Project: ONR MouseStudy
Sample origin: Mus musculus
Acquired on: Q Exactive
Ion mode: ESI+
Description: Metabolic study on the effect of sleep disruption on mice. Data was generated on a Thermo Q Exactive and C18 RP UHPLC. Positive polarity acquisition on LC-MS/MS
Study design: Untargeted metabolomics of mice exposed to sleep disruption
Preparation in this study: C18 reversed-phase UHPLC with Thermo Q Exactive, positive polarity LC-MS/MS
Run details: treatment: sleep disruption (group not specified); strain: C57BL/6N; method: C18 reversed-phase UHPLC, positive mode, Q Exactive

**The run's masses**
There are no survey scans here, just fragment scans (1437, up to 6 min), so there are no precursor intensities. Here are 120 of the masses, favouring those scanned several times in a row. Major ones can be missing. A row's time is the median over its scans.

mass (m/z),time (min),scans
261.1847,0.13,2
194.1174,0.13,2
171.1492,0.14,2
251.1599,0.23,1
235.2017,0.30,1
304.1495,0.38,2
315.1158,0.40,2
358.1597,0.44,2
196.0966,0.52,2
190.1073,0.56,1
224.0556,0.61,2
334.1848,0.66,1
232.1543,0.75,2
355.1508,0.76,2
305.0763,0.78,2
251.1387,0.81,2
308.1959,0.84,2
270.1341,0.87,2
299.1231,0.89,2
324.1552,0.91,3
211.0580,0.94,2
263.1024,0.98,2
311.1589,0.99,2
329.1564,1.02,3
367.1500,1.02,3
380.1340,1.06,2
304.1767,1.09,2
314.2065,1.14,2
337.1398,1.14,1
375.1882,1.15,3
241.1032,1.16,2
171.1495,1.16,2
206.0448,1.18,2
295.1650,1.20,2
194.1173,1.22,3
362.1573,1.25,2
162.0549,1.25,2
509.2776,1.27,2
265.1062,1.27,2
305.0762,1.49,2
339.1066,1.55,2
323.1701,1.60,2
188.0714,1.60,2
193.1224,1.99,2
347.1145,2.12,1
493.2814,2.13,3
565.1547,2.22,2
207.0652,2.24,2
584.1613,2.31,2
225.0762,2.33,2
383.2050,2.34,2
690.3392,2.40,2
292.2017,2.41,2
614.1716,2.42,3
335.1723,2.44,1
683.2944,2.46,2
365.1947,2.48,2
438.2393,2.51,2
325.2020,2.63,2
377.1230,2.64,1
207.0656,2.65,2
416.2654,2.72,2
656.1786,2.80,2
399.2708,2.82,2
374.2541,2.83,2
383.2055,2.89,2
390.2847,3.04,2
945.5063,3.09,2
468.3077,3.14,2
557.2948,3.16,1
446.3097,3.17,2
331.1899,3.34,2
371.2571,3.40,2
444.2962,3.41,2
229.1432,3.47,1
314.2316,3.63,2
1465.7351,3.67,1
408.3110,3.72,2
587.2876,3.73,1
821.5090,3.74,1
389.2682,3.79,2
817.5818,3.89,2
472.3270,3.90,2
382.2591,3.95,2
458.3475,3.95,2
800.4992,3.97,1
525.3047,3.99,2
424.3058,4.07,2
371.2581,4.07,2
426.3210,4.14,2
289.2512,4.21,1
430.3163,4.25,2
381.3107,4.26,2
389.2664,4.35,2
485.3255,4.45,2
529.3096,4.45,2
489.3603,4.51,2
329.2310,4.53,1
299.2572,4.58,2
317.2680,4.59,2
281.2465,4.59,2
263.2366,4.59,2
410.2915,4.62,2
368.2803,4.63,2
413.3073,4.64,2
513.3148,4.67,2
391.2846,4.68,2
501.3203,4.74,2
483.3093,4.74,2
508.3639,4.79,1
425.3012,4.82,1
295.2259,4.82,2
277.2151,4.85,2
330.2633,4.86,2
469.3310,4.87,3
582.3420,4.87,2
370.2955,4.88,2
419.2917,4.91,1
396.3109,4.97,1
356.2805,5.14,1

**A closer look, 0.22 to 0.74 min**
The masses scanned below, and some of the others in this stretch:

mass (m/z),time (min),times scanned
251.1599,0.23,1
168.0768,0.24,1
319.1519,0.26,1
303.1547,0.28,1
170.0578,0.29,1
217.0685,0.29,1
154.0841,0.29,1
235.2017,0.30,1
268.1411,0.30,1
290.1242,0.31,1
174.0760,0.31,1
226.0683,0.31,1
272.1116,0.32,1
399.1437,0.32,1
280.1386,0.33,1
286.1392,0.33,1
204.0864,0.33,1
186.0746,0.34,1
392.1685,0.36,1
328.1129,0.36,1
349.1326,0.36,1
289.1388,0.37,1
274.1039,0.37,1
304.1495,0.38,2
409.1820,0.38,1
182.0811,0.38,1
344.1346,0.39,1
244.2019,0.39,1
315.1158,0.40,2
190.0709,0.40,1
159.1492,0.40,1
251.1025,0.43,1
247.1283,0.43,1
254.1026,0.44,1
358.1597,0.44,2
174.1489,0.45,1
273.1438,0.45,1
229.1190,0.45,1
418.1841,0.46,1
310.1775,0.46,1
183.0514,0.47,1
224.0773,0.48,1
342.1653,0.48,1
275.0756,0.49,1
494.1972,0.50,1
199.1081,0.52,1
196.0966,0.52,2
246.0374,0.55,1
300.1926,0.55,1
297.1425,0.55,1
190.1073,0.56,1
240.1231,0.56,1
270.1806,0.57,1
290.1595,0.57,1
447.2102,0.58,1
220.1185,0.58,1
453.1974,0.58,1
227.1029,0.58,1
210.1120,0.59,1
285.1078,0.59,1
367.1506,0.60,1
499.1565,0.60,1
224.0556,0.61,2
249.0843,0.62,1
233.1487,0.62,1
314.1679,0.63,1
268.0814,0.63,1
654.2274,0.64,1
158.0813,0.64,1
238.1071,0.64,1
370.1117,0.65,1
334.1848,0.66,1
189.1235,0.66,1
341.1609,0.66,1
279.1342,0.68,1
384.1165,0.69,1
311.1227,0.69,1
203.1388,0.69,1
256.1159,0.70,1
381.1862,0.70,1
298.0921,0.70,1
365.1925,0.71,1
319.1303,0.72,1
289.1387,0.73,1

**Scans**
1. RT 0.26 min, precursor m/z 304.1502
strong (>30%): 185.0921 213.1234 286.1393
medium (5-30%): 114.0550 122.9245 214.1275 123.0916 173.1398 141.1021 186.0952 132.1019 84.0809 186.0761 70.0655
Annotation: Tentatively Nicotianamine, NC(CCNC(CCN1CCC1C(=O)O)C(=O)O)C(=O)O (C12H21N3O6, [M+H]+). Estimated probability 0.61. Likely class: Carboxylic acids and derivatives.
Ranked candidates for C12H21N3O6 [M+H]+: Nicotianamine, NC(CCNC(CCN1CCC1C(=O)O)C(=O)O)C(=O)O, p=0.61; NC(CC(NCCCN1CCC1C(=O)O)C(=O)O)C(=O)O, p=0.03; none of these, p=0.36
Peak assignments: 70.0655 C4H8N+; 84.0809 C5H10N+; 114.0550 C5H8NO2+; 123.0916 C7H11N2+; 132.1019 C6H14NO2+; 141.1021 C7H13N2O+; 185.0921 C8H13N2O3+; 186.0761 C8H12NO4+; 213.1234 C10H17N2O3+ (C2H5NO3 lost); 286.1393 C12H20N3O5+ (H2O lost)

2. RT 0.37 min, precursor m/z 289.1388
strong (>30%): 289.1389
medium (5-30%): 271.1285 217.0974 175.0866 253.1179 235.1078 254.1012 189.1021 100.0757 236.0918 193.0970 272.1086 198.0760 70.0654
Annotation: Likely formula C12H20N2O6 ([M+H]+, ion C12H21N2O6+). Estimated probability 0.92. Likely class: Diazines.
Ranked candidates for C12H20N2O6 [M+H]+: 4-[6-(2,3,4-trihydroxybutyl)pyrazin-2-yl]butane-1,2,3-triol, OCC(O)C(O)Cc1cncc(CC(O)C(O)CO)n1, p=0.08; 4-[5-(2,3,4-trihydroxybutyl)pyrazin-2-yl]butane-1,2,3-triol, OCC(O)C(O)Cc1cnc(CC(O)C(O)CO)cn1 (in silico), p=0.06; 1-[5-(3,4-dihydroxybutyl)pyrazin-2-yl]butane-1,2,3,4-tetrol, OCC(O)CCc1cnc(C(O)C(O)C(O)CO)cn1, p=0.05; none of these, p=0.81
Peak assignments: 70.0654 C4H8N+; 100.0757 C5H10NO+; 175.0866 C10H11N2O+; 189.1021 C11H13N2O+; 193.0970 C10H13N2O2+; 198.0760 C9H12NO4+ (C3H9NO2 lost); 217.0974 C12H13N2O2+; 235.1078 C12H15N2O3+ (3 H2O lost); 236.0918 C12H14NO4+ (2 H2O + NH3 lost); 253.1179 C12H17N2O4+ (2 H2O lost); 254.1012 C12H16NO5+ (H2O + NH3 lost); 271.1285 C12H19N2O5+ (H2O lost); 289.1389 C12H21N2O6+ precursor

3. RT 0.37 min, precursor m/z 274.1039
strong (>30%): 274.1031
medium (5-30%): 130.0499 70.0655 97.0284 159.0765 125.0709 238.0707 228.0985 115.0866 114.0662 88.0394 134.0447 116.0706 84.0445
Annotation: Likely formula C10H15N3O6 ([M+H]+, ion C10H16N3O6+). Estimated probability 0.78.
Peak assignments: 70.0655 C4H8N+; 84.0445 C4H6NO+; 88.0394 C3H6NO2+; 97.0284 C5H5O2+; 114.0662 C4H8N3O+; 115.0866 C5H11N2O+; 116.0706 C5H10NO2+; 125.0709 C6H9N2O+; 130.0499 C5H8NO3+; 134.0447 C4H8NO4+; 159.0765 C6H11N2O3+; 228.0985 C9H14N3O4+ (CH2O2 lost); 274.1031 C10H16N3O6+ precursor

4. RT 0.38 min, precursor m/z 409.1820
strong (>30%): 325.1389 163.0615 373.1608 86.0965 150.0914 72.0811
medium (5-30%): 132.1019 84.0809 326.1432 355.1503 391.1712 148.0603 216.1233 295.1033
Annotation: Likely formula C16H28N2O10 ([M+H]+, ion C16H29N2O10+). Estimated probability 0.89. Likely class: Carboxylic acids and derivatives. This scan alone may not settle the call.
Peak assignments: 72.0811 C4H10N+; 84.0809 C5H10N+; 86.0965 C5H12N+; 132.1019 C6H14NO2+; 148.0603 C5H10NO4+; 150.0914 C9H12NO+; 216.1233 C10H18NO4+; 295.1033 C11H19O9+; 325.1389 C15H21N2O6+; 355.1503 C16H23N2O7+ (3 H2O lost); 373.1608 C16H25N2O8+ (2 H2O lost); 391.1712 C16H27N2O9+ (H2O lost)

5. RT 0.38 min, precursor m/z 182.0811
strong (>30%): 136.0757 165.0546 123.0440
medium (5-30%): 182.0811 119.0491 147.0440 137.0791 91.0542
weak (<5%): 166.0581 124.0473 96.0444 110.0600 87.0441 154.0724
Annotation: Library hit: Tyrosine; C9H11NO3; [M+H]+; NC(Cc1ccc(O)cc1)C(=O)O.
Peak assignments: 91.0542 C7H7+ (C2H5NO3 lost); 119.0491 C8H7O+ (CH5NO2 lost); 123.0440 C7H7O2+ (C2H5NO lost); 136.0757 C8H10NO+ (CH2O2 lost); 147.0440 C9H7O2+ (H2O + NH3 lost); 165.0546 C9H9O3+ (NH3 lost); 182.0811 C9H12NO3+ precursor

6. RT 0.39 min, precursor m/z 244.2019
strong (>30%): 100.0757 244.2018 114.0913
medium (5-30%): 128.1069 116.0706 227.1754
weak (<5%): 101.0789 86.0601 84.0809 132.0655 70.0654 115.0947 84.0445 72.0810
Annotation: Likely formula C12H25N3O2 ([M+H]+, ion C12H26N3O2+). Estimated probability 0.98. Likely class: Carboxylic acids and derivatives.
Ranked candidates for C12H25N3O2 [M+H]+: CCC(=O)NCCCCNCCCNC(C)=O (in silico), p=0.17; CCC(=O)NCCCNCCCCNC(C)=O (in silico), p=0.04; none of these, p=0.79
Peak assignments: 86.0601 C4H8NO+; 100.0757 C5H10NO+; 114.0913 C6H12NO+; 116.0706 C5H10NO2+; 128.1069 C7H14NO+; 227.1754 C12H23N2O2+ (NH3 lost); 244.2018 C12H26N3O2+ precursor

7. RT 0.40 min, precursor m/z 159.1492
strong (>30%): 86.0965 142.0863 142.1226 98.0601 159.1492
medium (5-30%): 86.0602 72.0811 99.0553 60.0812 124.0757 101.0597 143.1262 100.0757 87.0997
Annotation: Likely formula C8H18N2O ([M+H]+, ion C8H19N2O+). Estimated probability 0.81.
Ranked candidates for C8H18N2O [M+H]+: C3:0 Cadaverine, CCC(=O)NCCCCCN, p=0.22; none of these, p=0.78
Peak assignments: 60.0812 C3H10N+ (C5H9NO lost); 72.0811 C4H10N+ (C4H9NO lost); 86.0602 C4H8NO+ (C4H11N lost); 86.0965 C5H12N+ (C3H7NO lost); 100.0757 C5H10NO+ (C3H9N lost); 142.1226 C8H16NO+ (NH3 lost); 159.1492 C8H19N2O+ precursor

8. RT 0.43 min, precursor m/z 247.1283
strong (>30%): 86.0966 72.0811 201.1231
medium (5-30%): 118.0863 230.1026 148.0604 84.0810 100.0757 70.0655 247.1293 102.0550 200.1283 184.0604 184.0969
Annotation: Likely formula C10H18N2O5 ([M+H]+, ion C10H19N2O5+). Estimated probability 0.98. Likely class: Carboxylic acids and derivatives.
Peak assignments: 70.0655 C4H8N+; 72.0811 C4H10N+; 84.0810 C5H10N+; 86.0966 C5H12N+; 100.0757 C5H10NO+; 102.0550 C4H8NO2+; 118.0863 C5H12NO2+; 148.0604 C5H10NO4+ (C5H9NO lost); 184.0604 C8H10NO4+; 184.0969 C9H14NO3+ (CH5NO2 lost); 201.1231 C9H17N2O3+ (CH2O2 lost); 230.1026 C10H16NO5+ (NH3 lost); 247.1293 C10H19N2O5+ precursor

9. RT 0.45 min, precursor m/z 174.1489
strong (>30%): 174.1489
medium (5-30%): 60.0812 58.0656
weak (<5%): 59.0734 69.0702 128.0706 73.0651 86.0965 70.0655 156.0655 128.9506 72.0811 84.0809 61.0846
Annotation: The ion is C9H20NO2+. Estimated probability 1.00.
Peak assignments: 58.0656 C3H8N+; 60.0812 C3H10N+; 69.0702 C5H9+; 70.0655 C4H8N+; 73.0651 C4H9O+; 86.0965 C5H12N+ (C4H8O2 lost); 174.1489 C9H20NO2+ precursor

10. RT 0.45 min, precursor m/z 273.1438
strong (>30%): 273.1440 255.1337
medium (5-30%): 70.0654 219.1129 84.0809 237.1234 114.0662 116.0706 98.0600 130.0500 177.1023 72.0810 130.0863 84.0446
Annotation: Likely formula C12H20N2O5 ([M+H]+, ion C12H21N2O5+). Estimated probability 0.97. Likely class: Diazines.
Peak assignments: 70.0654 C4H8N+; 72.0810 C4H10N+; 84.0446 C4H6NO+; 84.0809 C5H10N+; 98.0600 C5H8NO+; 116.0706 C5H10NO2+; 130.0500 C5H8NO3+; 130.0863 C6H12NO2+; 177.1023 C10H13N2O+; 219.1129 C12H15N2O2+ (3 H2O lost); 237.1234 C12H17N2O3+ (2 H2O lost); 255.1337 C12H19N2O4+ (H2O lost); 273.1440 C12H21N2O5+ precursor

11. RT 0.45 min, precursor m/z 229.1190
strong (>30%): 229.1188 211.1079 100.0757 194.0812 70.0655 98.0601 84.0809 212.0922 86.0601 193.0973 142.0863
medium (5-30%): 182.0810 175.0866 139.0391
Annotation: The ion is C10H17N2O4+. Estimated probability 0.99.
Peak assignments: 70.0655 C4H8N+; 84.0809 C5H10N+; 86.0601 C4H8NO+; 98.0601 C5H8NO+; 100.0757 C5H10NO+; 139.0391 C7H7O3+ (C3H10N2O lost); 142.0863 C7H12NO2+ (C3H5NO2 lost); 175.0866 C10H11N2O+ (3 H2O lost); 182.0810 C9H12NO3+ (CH5NO lost); 193.0973 C10H13N2O2+ (2 H2O lost); 194.0812 C10H12NO3+ (H2O + NH3 lost); 211.1079 C10H15N2O3+ (H2O lost); 212.0922 C10H14NO4+ (NH3 lost); 229.1188 C10H17N2O4+ precursor

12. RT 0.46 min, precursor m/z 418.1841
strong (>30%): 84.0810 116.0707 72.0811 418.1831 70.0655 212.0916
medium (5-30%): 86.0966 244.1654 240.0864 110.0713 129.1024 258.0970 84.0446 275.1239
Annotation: Likely formula C17H27N3O9 ([M+H]+, ion C17H28N3O9+). Estimated probability 0.95. Likely class: Carboxylic acids and derivatives.
Peak assignments: 70.0655 C4H8N+; 72.0811 C4H10N+; 84.0446 C4H6NO+; 84.0810 C5H10N+; 86.0966 C5H12N+; 110.0713 C5H8N3+; 116.0707 C5H10NO2+; 129.1024 C6H13N2O+; 212.0916 C10H14NO4+; 240.0864 C11H14NO5+; 244.1654 C11H22N3O3+; 258.0970 C11H16NO6+; 275.1239 C11H19N2O6+; 418.1831 C17H28N3O9+ precursor

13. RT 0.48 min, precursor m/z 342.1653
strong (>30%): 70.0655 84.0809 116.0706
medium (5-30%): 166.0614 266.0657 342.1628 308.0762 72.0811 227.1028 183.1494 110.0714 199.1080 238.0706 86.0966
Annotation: Likely formula C15H23N3O6 ([M+H]+, ion C15H24N3O6+). Estimated probability 0.97.
Ranked candidates for C15H23N3O6 [M+H]+: Glu-Pro-Pro, NC(CCC(=O)O)C(=O)N1CCCC1C(=O)N1CCCC1C(=O)O, p=0.10; none of these, p=0.90
Peak assignments: 70.0655 C4H8N+; 72.0811 C4H10N+; 84.0809 C5H10N+; 86.0966 C5H12N+; 110.0714 C5H8N3+; 116.0706 C5H10NO2+; 166.0614 C7H8N3O2+; 183.1494 C10H19N2O+; 199.1080 C9H15N2O3+; 227.1028 C10H15N2O4+; 238.0706 C11H12NO5+; 342.1628 C15H24N3O6+ precursor

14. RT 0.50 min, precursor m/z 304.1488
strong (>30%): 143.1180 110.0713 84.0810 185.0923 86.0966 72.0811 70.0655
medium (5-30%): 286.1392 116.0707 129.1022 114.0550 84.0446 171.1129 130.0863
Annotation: Likely formula C12H21N3O6 ([M+H]+, ion C12H22N3O6+). Estimated probability 0.94.
Peak assignments: 70.0655 C4H8N+; 72.0811 C4H10N+; 84.0446 C4H6NO+; 84.0810 C5H10N+; 86.0966 C5H12N+; 110.0713 C5H8N3+; 114.0550 C5H8NO2+; 116.0707 C5H10NO2+; 129.1022 C6H13N2O+; 130.0863 C6H12NO2+; 143.1180 C7H15N2O+; 171.1129 C8H15N2O2+; 185.0923 C8H13N2O3+; 286.1392 C12H20N3O5+ (H2O lost)

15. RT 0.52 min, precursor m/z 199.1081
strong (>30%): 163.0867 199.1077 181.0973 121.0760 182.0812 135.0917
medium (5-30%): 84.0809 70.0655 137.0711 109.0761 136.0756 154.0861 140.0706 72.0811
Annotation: The ion is C9H15N2O3+. Estimated probability 1.00.
Peak assignments: 70.0655 C4H8N+; 72.0811 C4H10N+; 84.0809 C5H10N+; 109.0761 C6H9N2+ (C3H6O3 lost); 121.0760 C7H9N2+ (C2H6O3 lost); 135.0917 C8H11N2+ (CH2O2 + H2O lost); 136.0756 C8H10NO+ (CH5NO2 lost); 137.0711 C7H9N2O+ (C2H6O2 lost); 140.0706 C7H10NO2+ (C2H5NO lost); 154.0861 C8H12NO2+ (CH3NO lost); 163.0867 C9H11N2O+ (2 H2O lost); 181.0973 C9H13N2O2+ (H2O lost); 182.0812 C9H12NO3+ (NH3 lost); 199.1077 C9H15N2O3+ precursor

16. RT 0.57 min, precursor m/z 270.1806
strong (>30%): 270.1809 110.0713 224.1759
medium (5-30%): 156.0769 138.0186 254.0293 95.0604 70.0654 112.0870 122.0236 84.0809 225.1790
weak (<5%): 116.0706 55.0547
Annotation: Level 3: related to the [M+H]+ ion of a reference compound, CCCCCCCCC(=O)NC(Cc1c[nH]cn1)C(=O)O, with -C2H2 (-26.0157 Da). 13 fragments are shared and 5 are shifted. Formula C13H23N3O3, [M+H]+. Treat the relationship as a lead only.
Peak assignments: 55.0547 C4H7+; 70.0654 C4H8N+; 84.0809 C5H10N+; 95.0604 C5H7N2+; 110.0713 C5H8N3+; 112.0870 C5H10N3+; 116.0706 C5H10NO2+; 156.0769 C6H10N3O2+; 224.1759 C12H22N3O+ (CH2O2 lost); 270.1809 C13H24N3O3+ precursor

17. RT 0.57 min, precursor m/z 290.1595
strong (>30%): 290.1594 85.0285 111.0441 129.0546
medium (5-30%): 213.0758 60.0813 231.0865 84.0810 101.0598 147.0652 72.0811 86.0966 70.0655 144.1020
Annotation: Level 3: CAR 6:1;O2 | C13H23NO6 | [M+H]+.
Peak assignments: 60.0813 C3H10N+; 70.0655 C4H8N+; 72.0811 C4H10N+; 84.0810 C5H10N+; 85.0285 C4H5O2+; 86.0966 C5H12N+; 101.0598 C5H9O2+; 111.0441 C6H7O2+; 129.0546 C6H9O3+; 144.1020 C7H14NO2+; 147.0652 C6H11O4+; 213.0758 C10H13O5+; 231.0865 C10H15O6+ (C3H9N lost); 290.1594 C13H24NO6+ precursor

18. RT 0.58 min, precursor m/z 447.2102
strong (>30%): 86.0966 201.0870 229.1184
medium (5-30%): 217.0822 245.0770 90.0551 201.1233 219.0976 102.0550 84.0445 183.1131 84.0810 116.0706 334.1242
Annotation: Likely formula C18H30N4O9 ([M+H]+, ion C18H31N4O9+). Estimated probability 0.99. Likely class: Polypeptides.
Ranked candidates for C18H30N4O9 [M+H]+: CCC(C)C(N)C(=O)NC(CC(=O)O)C(=O)NC(CCC(=O)O)C(=O)NC(C)C(=O)O (in silico), p=0.15; none of these, p=0.85
Peak assignments: 84.0445 C4H6NO+; 84.0810 C5H10N+; 86.0966 C5H12N+; 90.0551 C3H8NO2+; 102.0550 C4H8NO2+; 116.0706 C5H10NO2+; 183.1131 C9H15N2O2+; 201.0870 C8H13N2O4+; 201.1233 C9H17N2O3+; 217.0822 C8H13N2O5+; 219.0976 C8H15N2O5+; 229.1184 C10H17N2O4+; 245.0770 C9H13N2O6+; 334.1242 C12H20N3O8+

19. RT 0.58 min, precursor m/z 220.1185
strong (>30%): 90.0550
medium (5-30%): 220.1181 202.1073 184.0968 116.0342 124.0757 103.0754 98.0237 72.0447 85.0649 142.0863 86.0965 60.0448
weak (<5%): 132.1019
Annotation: C9H17NO5, seen as [M+H]+. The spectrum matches pantothenic acid, CC(C)(CO)C(O)C(=O)NCCC(=O)O (MSI level 2).
Peak assignments: 72.0447 C3H6NO+; 85.0649 C5H9O+; 86.0965 C5H12N+; 90.0550 C3H8NO2+; 98.0237 C4H4NO2+; 103.0754 C5H11O2+ (piece *C(O)C(C)(C)CO); 116.0342 C4H6NO3+ (piece *C(=O)NCCC(=O)O); 124.0757 C7H10NO+; 142.0863 C7H12NO2+ (C2H6O3 lost); 184.0968 C9H14NO3+ (2 H2O lost); 202.1073 C9H16NO4+ (H2O lost); 220.1181 C9H18NO5+ precursor

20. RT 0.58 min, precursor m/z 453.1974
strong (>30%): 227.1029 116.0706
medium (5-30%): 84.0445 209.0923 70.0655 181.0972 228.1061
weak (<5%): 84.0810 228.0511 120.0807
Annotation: The ion is C20H29N4O8+. Estimated probability 0.93.
Peak assignments: 70.0655 C4H8N+; 84.0445 C4H6NO+; 116.0706 C5H10NO2+; 181.0972 C9H13N2O2+; 209.0923 C10H13N2O3+; 227.1029 C10H15N2O4+

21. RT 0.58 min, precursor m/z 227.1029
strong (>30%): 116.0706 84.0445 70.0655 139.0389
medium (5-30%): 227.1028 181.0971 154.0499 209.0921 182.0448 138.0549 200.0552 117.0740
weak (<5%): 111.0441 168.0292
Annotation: The ion is C10H15N2O4+. Estimated probability 1.00.
Peak assignments: 70.0655 C4H8N+; 84.0445 C4H6NO+; 116.0706 C5H10NO2+; 138.0549 C7H8NO2+ (C3H7NO2 lost); 139.0389 C7H7O3+ (C3H8N2O lost); 154.0499 C7H8NO3+ (C3H7NO lost); 181.0971 C9H13N2O2+ (CH2O2 lost); 182.0448 C8H8NO4+ (C2H7N lost); 209.0921 C10H13N2O3+ (H2O lost); 227.1028 C10H15N2O4+ precursor

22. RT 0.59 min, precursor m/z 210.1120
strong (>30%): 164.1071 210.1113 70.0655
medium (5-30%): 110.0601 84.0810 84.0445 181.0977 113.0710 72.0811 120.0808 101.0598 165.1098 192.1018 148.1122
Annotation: Likely formula C11H15NO3 ([M+H]+, ion C11H16NO3+). Estimated probability 0.88.
Peak assignments: 70.0655 C4H8N+; 72.0811 C4H10N+; 84.0445 C4H6NO+; 84.0810 C5H10N+; 101.0598 C5H9O2+; 110.0601 C6H8NO+; 120.0808 C8H10N+ (C3H6O3 lost); 148.1122 C10H14N+ (CH2O3 lost); 164.1071 C10H14NO+ (CH2O2 lost); 192.1018 C11H14NO2+ (H2O lost); 210.1113 C11H16NO3+ precursor

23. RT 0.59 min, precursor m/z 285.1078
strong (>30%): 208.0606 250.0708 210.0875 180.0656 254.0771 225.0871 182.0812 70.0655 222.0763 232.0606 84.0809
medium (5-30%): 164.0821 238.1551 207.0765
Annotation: The ion is C12H17N2O6+. Estimated probability 0.99.
Peak assignments: 70.0655 C4H8N+; 84.0809 C5H10N+; 180.0656 C9H10NO3+; 182.0812 C9H12NO3+; 207.0765 C10H11N2O3+ (C2H6O3 lost); 208.0606 C10H10NO4+ (C2H7NO2 lost); 210.0875 C11H14O4+•; 222.0763 C11H12NO4+ (CH5NO2 lost); 225.0871 C10H13N2O4+ (C2H4O2 lost); 232.0606 C12H10NO4+ (2 H2O + NH3 lost); 250.0708 C12H12NO5+ (H2O + NH3 lost)

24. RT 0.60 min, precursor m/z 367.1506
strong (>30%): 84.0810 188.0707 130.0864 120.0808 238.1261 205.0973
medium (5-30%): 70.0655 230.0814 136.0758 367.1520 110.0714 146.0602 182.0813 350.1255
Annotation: Likely formula C17H22N2O7 ([M+H]+, ion C17H23N2O7+). This scan alone may not settle the call. Estimated probability 0.88.
Peak assignments: 70.0655 C4H8N+; 84.0810 C5H10N+; 120.0808 C8H10N+; 130.0864 C6H12NO2+; 136.0758 C8H10NO+; 146.0602 C9H8NO+; 182.0813 C9H12NO3+; 188.0707 C11H10NO2+; 205.0973 C11H13N2O2+; 230.0814 C13H12NO3+; 350.1255 C17H20NO7+ (NH3 lost); 367.1520 C17H23N2O7+ precursor

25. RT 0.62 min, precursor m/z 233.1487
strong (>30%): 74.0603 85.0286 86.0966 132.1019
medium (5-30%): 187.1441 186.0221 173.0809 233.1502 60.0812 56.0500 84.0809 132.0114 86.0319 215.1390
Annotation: Likely formula C10H20N2O4 ([M+H]+, ion C10H21N2O4+). Estimated probability 0.97. Likely class: Carboxylic acids and derivatives.
Peak assignments: 56.0500 C3H6N+; 60.0812 C3H10N+; 74.0603 C3H8NO+; 84.0809 C5H10N+; 85.0286 C4H5O2+; 86.0966 C5H12N+; 132.1019 C6H14NO2+; 173.0809 C8H13O4+ (C2H8N2 lost); 187.1441 C9H19N2O2+ (CH2O2 lost); 215.1390 C10H19N2O3+ (H2O lost); 233.1502 C10H21N2O4+ precursor

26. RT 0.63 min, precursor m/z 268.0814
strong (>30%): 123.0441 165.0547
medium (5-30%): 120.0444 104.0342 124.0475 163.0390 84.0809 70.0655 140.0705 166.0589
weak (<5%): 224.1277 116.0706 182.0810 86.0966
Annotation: Likely formula C12H13NO6 ([M+H]+, ion C12H14NO6+). Estimated probability 0.88.
Peak assignments: 70.0655 C4H8N+; 84.0809 C5H10N+; 104.0342 C3H6NO3+; 116.0706 C5H10NO2+; 120.0444 C7H6NO+; 123.0441 C7H7O2+; 140.0705 C7H10NO2+; 163.0390 C9H7O3+; 165.0547 C9H9O3+

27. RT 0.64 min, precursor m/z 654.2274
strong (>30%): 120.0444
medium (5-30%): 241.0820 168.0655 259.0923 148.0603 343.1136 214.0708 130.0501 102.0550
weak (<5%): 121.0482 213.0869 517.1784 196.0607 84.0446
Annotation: Likely formula C27H35N5O14 ([M+H]+, ion C27H36N5O14+). Estimated probability 0.95. Likely class: Carboxylic acids and derivatives.
Ranked candidates for C27H35N5O14 [M+H]+: Nc1ccc(C(=O)NC(CCC(=O)NC(CCC(=O)NC(CCC(=O)NC(CCC(=O)O)C(=O)O)C(=O)O)C(=O)O)C(=O)O)cc1 (in silico), p=0.22; none of these, p=0.78
Peak assignments: 102.0550 C4H8NO2+; 120.0444 C7H6NO+; 130.0501 C5H8NO3+; 148.0603 C5H10NO4+; 168.0655 C8H10NO3+; 213.0869 C9H13N2O4+; 214.0708 C9H12NO5+; 241.0820 C10H13N2O5+; 259.0923 C10H15N2O6+

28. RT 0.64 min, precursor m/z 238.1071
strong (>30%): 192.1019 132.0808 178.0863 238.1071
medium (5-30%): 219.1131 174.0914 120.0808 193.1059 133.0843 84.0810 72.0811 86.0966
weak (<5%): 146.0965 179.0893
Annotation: Likely formula C12H15NO4 ([M+H]+, ion C12H16NO4+). Estimated probability 0.98. Likely class: Carboxylic acids and derivatives.
Ranked candidates for C12H15NO4 [M+H]+: 2-[(2-methoxyacetyl)amino]-3-phenylpropanoic acid, COCC(=O)NC(Cc1ccccc1)C(=O)O, p=0.10; 2-(2-carboxyethylamino)-3-phenylpropanoic acid, O=C(O)CCNC(Cc1ccccc1)C(=O)O (in silico), p=0.05; none of these, p=0.85
Peak assignments: 72.0811 C4H10N+; 84.0810 C5H10N+; 86.0966 C5H12N+; 120.0808 C8H10N+; 132.0808 C9H10N+; 146.0965 C10H12N+ (C2H4O4 lost); 174.0914 C11H12NO+ (CH2O2 + H2O lost); 178.0863 C10H12NO2+ (C2H4O2 lost); 192.1019 C11H14NO2+ (CH2O2 lost); 238.1071 C12H16NO4+ precursor

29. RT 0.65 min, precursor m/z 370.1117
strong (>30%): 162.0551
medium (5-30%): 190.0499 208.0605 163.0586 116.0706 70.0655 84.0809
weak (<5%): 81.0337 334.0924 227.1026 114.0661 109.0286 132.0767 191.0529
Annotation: Likely formula C16H19NO9 ([M+H]+, ion C16H20NO9+). Estimated probability 0.94.
Peak assignments: 70.0655 C4H8N+; 81.0337 C5H5O+; 84.0809 C5H10N+; 116.0706 C5H10NO2+; 162.0551 C9H8NO2+; 190.0499 C10H8NO3+; 208.0605 C10H10NO4+; 334.0924 C16H16NO7+ (2 H2O lost)

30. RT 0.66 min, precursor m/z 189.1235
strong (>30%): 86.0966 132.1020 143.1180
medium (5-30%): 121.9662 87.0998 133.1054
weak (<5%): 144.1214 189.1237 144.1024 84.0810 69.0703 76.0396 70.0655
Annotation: Likely formula C8H16N2O3 ([M+H]+, ion C8H17N2O3+). Estimated probability 0.96.
Ranked candidates for C8H16N2O3 [M+H]+: Gly-Ile, CCC(C)C(NC(=O)CN)C(=O)O, p=0.15; Gly-Leu, CC(C)CC(NC(=O)CN)C(=O)O, p=0.12; none of these, p=0.73
Peak assignments: 86.0966 C5H12N+; 132.1020 C6H14NO2+ (C2H3NO lost); 143.1180 C7H15N2O+ (CH2O2 lost); 189.1237 C8H17N2O3+ precursor

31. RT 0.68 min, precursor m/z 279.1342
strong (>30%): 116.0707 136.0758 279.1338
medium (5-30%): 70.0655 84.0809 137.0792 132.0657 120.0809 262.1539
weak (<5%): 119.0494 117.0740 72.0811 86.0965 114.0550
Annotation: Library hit: tyrosyl-proline; C14H18N2O4; [M+H]+; NC(Cc1ccc(O)cc1)C(=O)N1CCCC1C(=O)O. Class: Organic acids and derivatives > Carboxylic acids and derivatives.
Peak assignments: 70.0655 C4H8N+ pyrrolinium (proline/pyrrolidine immonium); 72.0811 C4H10N+; 84.0809 C5H10N+; 86.0965 C5H12N+; 114.0550 C5H8NO2+ (piece *N1CCCC1C(=O)O); 116.0707 C5H10NO2+ (piece *N1CCCC1C(=O)O); 119.0494 C8H7O+; 120.0809 C8H10N+ phenylalanine immonium; 132.0657 C5H10NO3+; 136.0758 C8H10NO+ tyrosine immonium; 279.1338 C14H19N2O4+ precursor

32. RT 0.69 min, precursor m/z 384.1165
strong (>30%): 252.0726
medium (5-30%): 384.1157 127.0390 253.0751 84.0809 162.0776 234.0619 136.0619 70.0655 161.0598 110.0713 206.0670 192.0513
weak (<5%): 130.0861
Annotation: C14H17N5O8, [M+H]+: S-N6-succinyladenosine or an isomer (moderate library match). O=C(O)CC(Nc1ncnc2c1ncn2C1OC(CO)C(O)C1O)C(=O)O. Belongs to Nucleosides, nucleotides, and analogues > Purine nucleosides.
Peak assignments: 136.0619 C5H6N5+; 162.0776 C7H8N5+; 252.0726 C9H10N5O4+; 384.1157 C14H18N5O8+ precursor

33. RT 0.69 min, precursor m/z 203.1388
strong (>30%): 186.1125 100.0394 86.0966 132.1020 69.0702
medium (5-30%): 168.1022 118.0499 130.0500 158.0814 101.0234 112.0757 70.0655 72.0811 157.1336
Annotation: The ion is C9H19N2O3+. Estimated probability 0.99.
Peak assignments: 69.0702 C5H9+; 70.0655 C4H8N+; 72.0811 C4H10N+; 86.0966 C5H12N+; 100.0394 C4H6NO2+; 101.0234 C4H5O3+; 112.0757 C6H10NO+ (C3H9NO2 lost); 118.0499 C4H8NO3+ (C5H11N lost); 130.0500 C5H8NO3+ (C4H11N lost); 132.1020 C6H14NO2+ (C3H5NO lost); 157.1336 C8H17N2O+ (CH2O2 lost); 158.0814 C7H12NO3+ (C2H7N lost); 168.1022 C9H14NO2+ (H2O + NH3 lost); 186.1125 C9H16NO3+ (NH3 lost)

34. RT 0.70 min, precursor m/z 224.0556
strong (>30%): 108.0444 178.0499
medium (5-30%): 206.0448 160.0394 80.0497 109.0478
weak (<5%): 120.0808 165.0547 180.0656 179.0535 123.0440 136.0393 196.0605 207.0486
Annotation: Likely formula C10H9NO5 ([M+H]+, ion C10H10NO5+). Estimated probability 0.74.
Ranked candidates for C10H9NO5 [M+H]+: O=Cc1ccc2n1C(CC(=O)O)C(=O)OC2 (in silico), p=0.09; O=C1C=CC(=NC(CC(=O)O)C(=O)O)C=C1 (in silico), p=0.04; none of these, p=0.87
Peak assignments: 80.0497 C5H6N+; 108.0444 C6H6NO+; 160.0394 C9H6NO2+ (CH2O2 + H2O lost); 165.0547 C9H9O3+ (CHNO2 lost); 178.0499 C9H8NO3+ (CH2O2 lost); 180.0656 C9H10NO3+ (CO2 lost); 206.0448 C10H8NO4+ (H2O lost)

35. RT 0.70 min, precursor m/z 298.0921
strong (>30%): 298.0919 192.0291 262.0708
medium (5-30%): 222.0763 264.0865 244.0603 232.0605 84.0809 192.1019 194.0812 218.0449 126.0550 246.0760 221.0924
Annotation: Best ion formula, uncertain: C13H16NO7+. Estimated probability 0.54.
Peak assignments: 84.0809 C5H10N+; 126.0550 C6H8NO2+; 192.0291 C9H6NO4+; 192.1019 C11H14NO2+; 194.0812 C10H12NO3+; 218.0449 C11H8NO4+; 222.0763 C11H12NO4+ (C2H4O3 lost); 232.0605 C12H10NO4+; 244.0603 C13H10NO4+ (3 H2O lost); 262.0708 C13H12NO5+ (2 H2O lost); 298.0919 C13H16NO7+ precursor

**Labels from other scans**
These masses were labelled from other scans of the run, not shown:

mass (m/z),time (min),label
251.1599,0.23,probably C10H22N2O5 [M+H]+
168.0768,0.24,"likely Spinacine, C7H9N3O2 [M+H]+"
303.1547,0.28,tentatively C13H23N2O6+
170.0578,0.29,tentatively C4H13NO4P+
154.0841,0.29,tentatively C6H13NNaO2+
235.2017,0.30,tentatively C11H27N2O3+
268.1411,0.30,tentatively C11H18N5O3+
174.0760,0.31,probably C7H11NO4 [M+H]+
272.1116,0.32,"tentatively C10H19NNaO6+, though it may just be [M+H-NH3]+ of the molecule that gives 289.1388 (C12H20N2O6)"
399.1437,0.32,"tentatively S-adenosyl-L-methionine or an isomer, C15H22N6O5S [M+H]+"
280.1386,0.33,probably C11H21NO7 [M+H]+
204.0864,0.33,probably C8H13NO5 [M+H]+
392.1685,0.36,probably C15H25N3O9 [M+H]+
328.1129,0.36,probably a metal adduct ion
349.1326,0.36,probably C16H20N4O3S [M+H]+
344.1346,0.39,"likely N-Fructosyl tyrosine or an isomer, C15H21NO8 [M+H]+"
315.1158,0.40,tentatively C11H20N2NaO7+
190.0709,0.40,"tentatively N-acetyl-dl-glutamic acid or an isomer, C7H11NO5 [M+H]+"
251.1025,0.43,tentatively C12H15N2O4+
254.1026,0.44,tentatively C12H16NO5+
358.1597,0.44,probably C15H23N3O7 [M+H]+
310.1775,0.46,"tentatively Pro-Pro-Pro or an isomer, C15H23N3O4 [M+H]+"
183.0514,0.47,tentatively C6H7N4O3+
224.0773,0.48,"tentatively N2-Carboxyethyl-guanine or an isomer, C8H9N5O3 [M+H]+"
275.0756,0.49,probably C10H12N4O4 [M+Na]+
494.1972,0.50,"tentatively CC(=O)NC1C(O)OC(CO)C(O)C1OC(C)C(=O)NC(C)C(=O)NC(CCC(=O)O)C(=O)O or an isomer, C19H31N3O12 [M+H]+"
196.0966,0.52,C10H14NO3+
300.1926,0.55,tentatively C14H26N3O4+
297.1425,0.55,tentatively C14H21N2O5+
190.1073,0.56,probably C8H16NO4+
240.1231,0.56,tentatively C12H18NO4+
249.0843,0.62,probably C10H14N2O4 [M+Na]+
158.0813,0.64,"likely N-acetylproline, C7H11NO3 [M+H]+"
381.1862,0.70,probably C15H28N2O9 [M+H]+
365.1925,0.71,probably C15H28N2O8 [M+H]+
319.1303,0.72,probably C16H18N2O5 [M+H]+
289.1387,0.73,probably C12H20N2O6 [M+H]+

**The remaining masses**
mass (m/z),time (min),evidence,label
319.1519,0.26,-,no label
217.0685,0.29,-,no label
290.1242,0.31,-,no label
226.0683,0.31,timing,probably [M+Na]+ of the molecule that gives 204.0864 (C8H13NO5)
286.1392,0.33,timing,probably [M+H-H2O]+ of the molecule that gives 304.1495 (tentatively Nicotianamine)
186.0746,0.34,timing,probably [M+H-H2O]+ of the molecule that gives 204.0864 (C8H13NO5)
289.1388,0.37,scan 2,probably C12H20N2O6 [M+H]+
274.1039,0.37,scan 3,probably C10H15N3O6 [M+H]+
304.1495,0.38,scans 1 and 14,"tentatively Nicotianamine, C12H21N3O6 [M+H]+"
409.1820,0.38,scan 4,probably C16H28N2O10 [M+H]+
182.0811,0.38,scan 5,"putatively Tyrosine, C9H11NO3 [M+H]+"
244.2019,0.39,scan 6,probably C12H25N3O2 [M+H]+
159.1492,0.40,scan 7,probably C8H18N2O [M+H]+
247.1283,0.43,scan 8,probably C10H18N2O5 [M+H]+
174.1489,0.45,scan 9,C9H20NO2+
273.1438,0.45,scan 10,probably C12H20N2O5 [M+H]+
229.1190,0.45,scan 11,C10H17N2O4+
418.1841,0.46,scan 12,probably C17H27N3O9 [M+H]+
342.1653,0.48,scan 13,probably C15H23N3O6 [M+H]+
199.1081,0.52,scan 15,C9H15N2O3+
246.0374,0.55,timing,probably [M+Na]+ of the molecule that gives 224.0556 (C10H9NO5)
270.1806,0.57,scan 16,probably C13H23N3O3 [M+H]+
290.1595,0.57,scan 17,"CAR 6:1;O2, C13H23NO6 [M+H]+"
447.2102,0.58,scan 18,probably C18H30N4O9 [M+H]+
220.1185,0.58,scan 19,"putatively pantothenic acid, C9H17NO5 [M+H]+"
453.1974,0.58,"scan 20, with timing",probably [2M+H]+ of the molecule that gives 249.0843 (C10H14N2O4)
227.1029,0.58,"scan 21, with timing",probably [M+H]+ of the molecule that gives 249.0843 (C10H14N2O4)
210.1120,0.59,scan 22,probably C11H15NO3 [M+H]+
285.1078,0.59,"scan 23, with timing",probably [M+NH4]+ of the molecule that gives 268.0814 (C12H13NO6)
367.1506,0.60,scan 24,probably C17H22N2O7 [M+H]+
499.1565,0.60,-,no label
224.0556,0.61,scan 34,probably C10H9NO5 [M+H]+
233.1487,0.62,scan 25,probably C10H20N2O4 [M+H]+
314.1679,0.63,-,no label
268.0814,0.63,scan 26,probably C12H13NO6 [M+H]+
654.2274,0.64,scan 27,probably C27H35N5O14 [M+H]+
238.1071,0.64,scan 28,probably C12H15NO4 [M+H]+
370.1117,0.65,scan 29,probably C16H19NO9 [M+H]+
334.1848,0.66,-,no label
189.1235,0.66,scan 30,probably C8H16N2O3 [M+H]+
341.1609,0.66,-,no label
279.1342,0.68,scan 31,"putatively tyrosyl-proline, C14H18N2O4 [M+H]+"
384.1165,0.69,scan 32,"tentatively S-N6-succinyladenosine or an isomer, C14H17N5O8 [M+H]+"
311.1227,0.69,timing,probably [M+Na]+ of the molecule that gives 289.1387 (C12H20N2O6)
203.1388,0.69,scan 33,C9H19N2O3+
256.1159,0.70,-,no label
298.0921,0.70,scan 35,tentatively C13H16NO7+

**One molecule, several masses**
- At 0.33 min, 3 masses probably come from one molecule, C8H13NO5: 204.0864 [M+H]+, 226.0683 [M+Na]+ and 186.0746 [M+H-H2O]+.
- At 0.38 min, 2 masses probably come from one molecule, tentatively Nicotianamine (C12H21N3O6): 304.1495 [M+H]+ and 286.1392 [M+H-H2O]+.
- At 0.61 min, 2 masses probably come from one molecule, C10H9NO5: 224.0556 [M+H]+ and 246.0374 [M+Na]+.
- At 0.62 min, 3 masses probably come from one molecule, C10H14N2O4: 249.0843 [M+Na]+, 227.1029 [M+H]+ and 453.1974 [2M+H]+.
- At 0.63 min, 2 masses probably come from one molecule, C12H13NO6: 268.0814 [M+H]+ and 285.1078 [M+NH4]+.
- At 0.73 min, 2 masses probably come from one molecule, C12H20N2O6: 289.1387 [M+H]+ and 311.1227 [M+Na]+.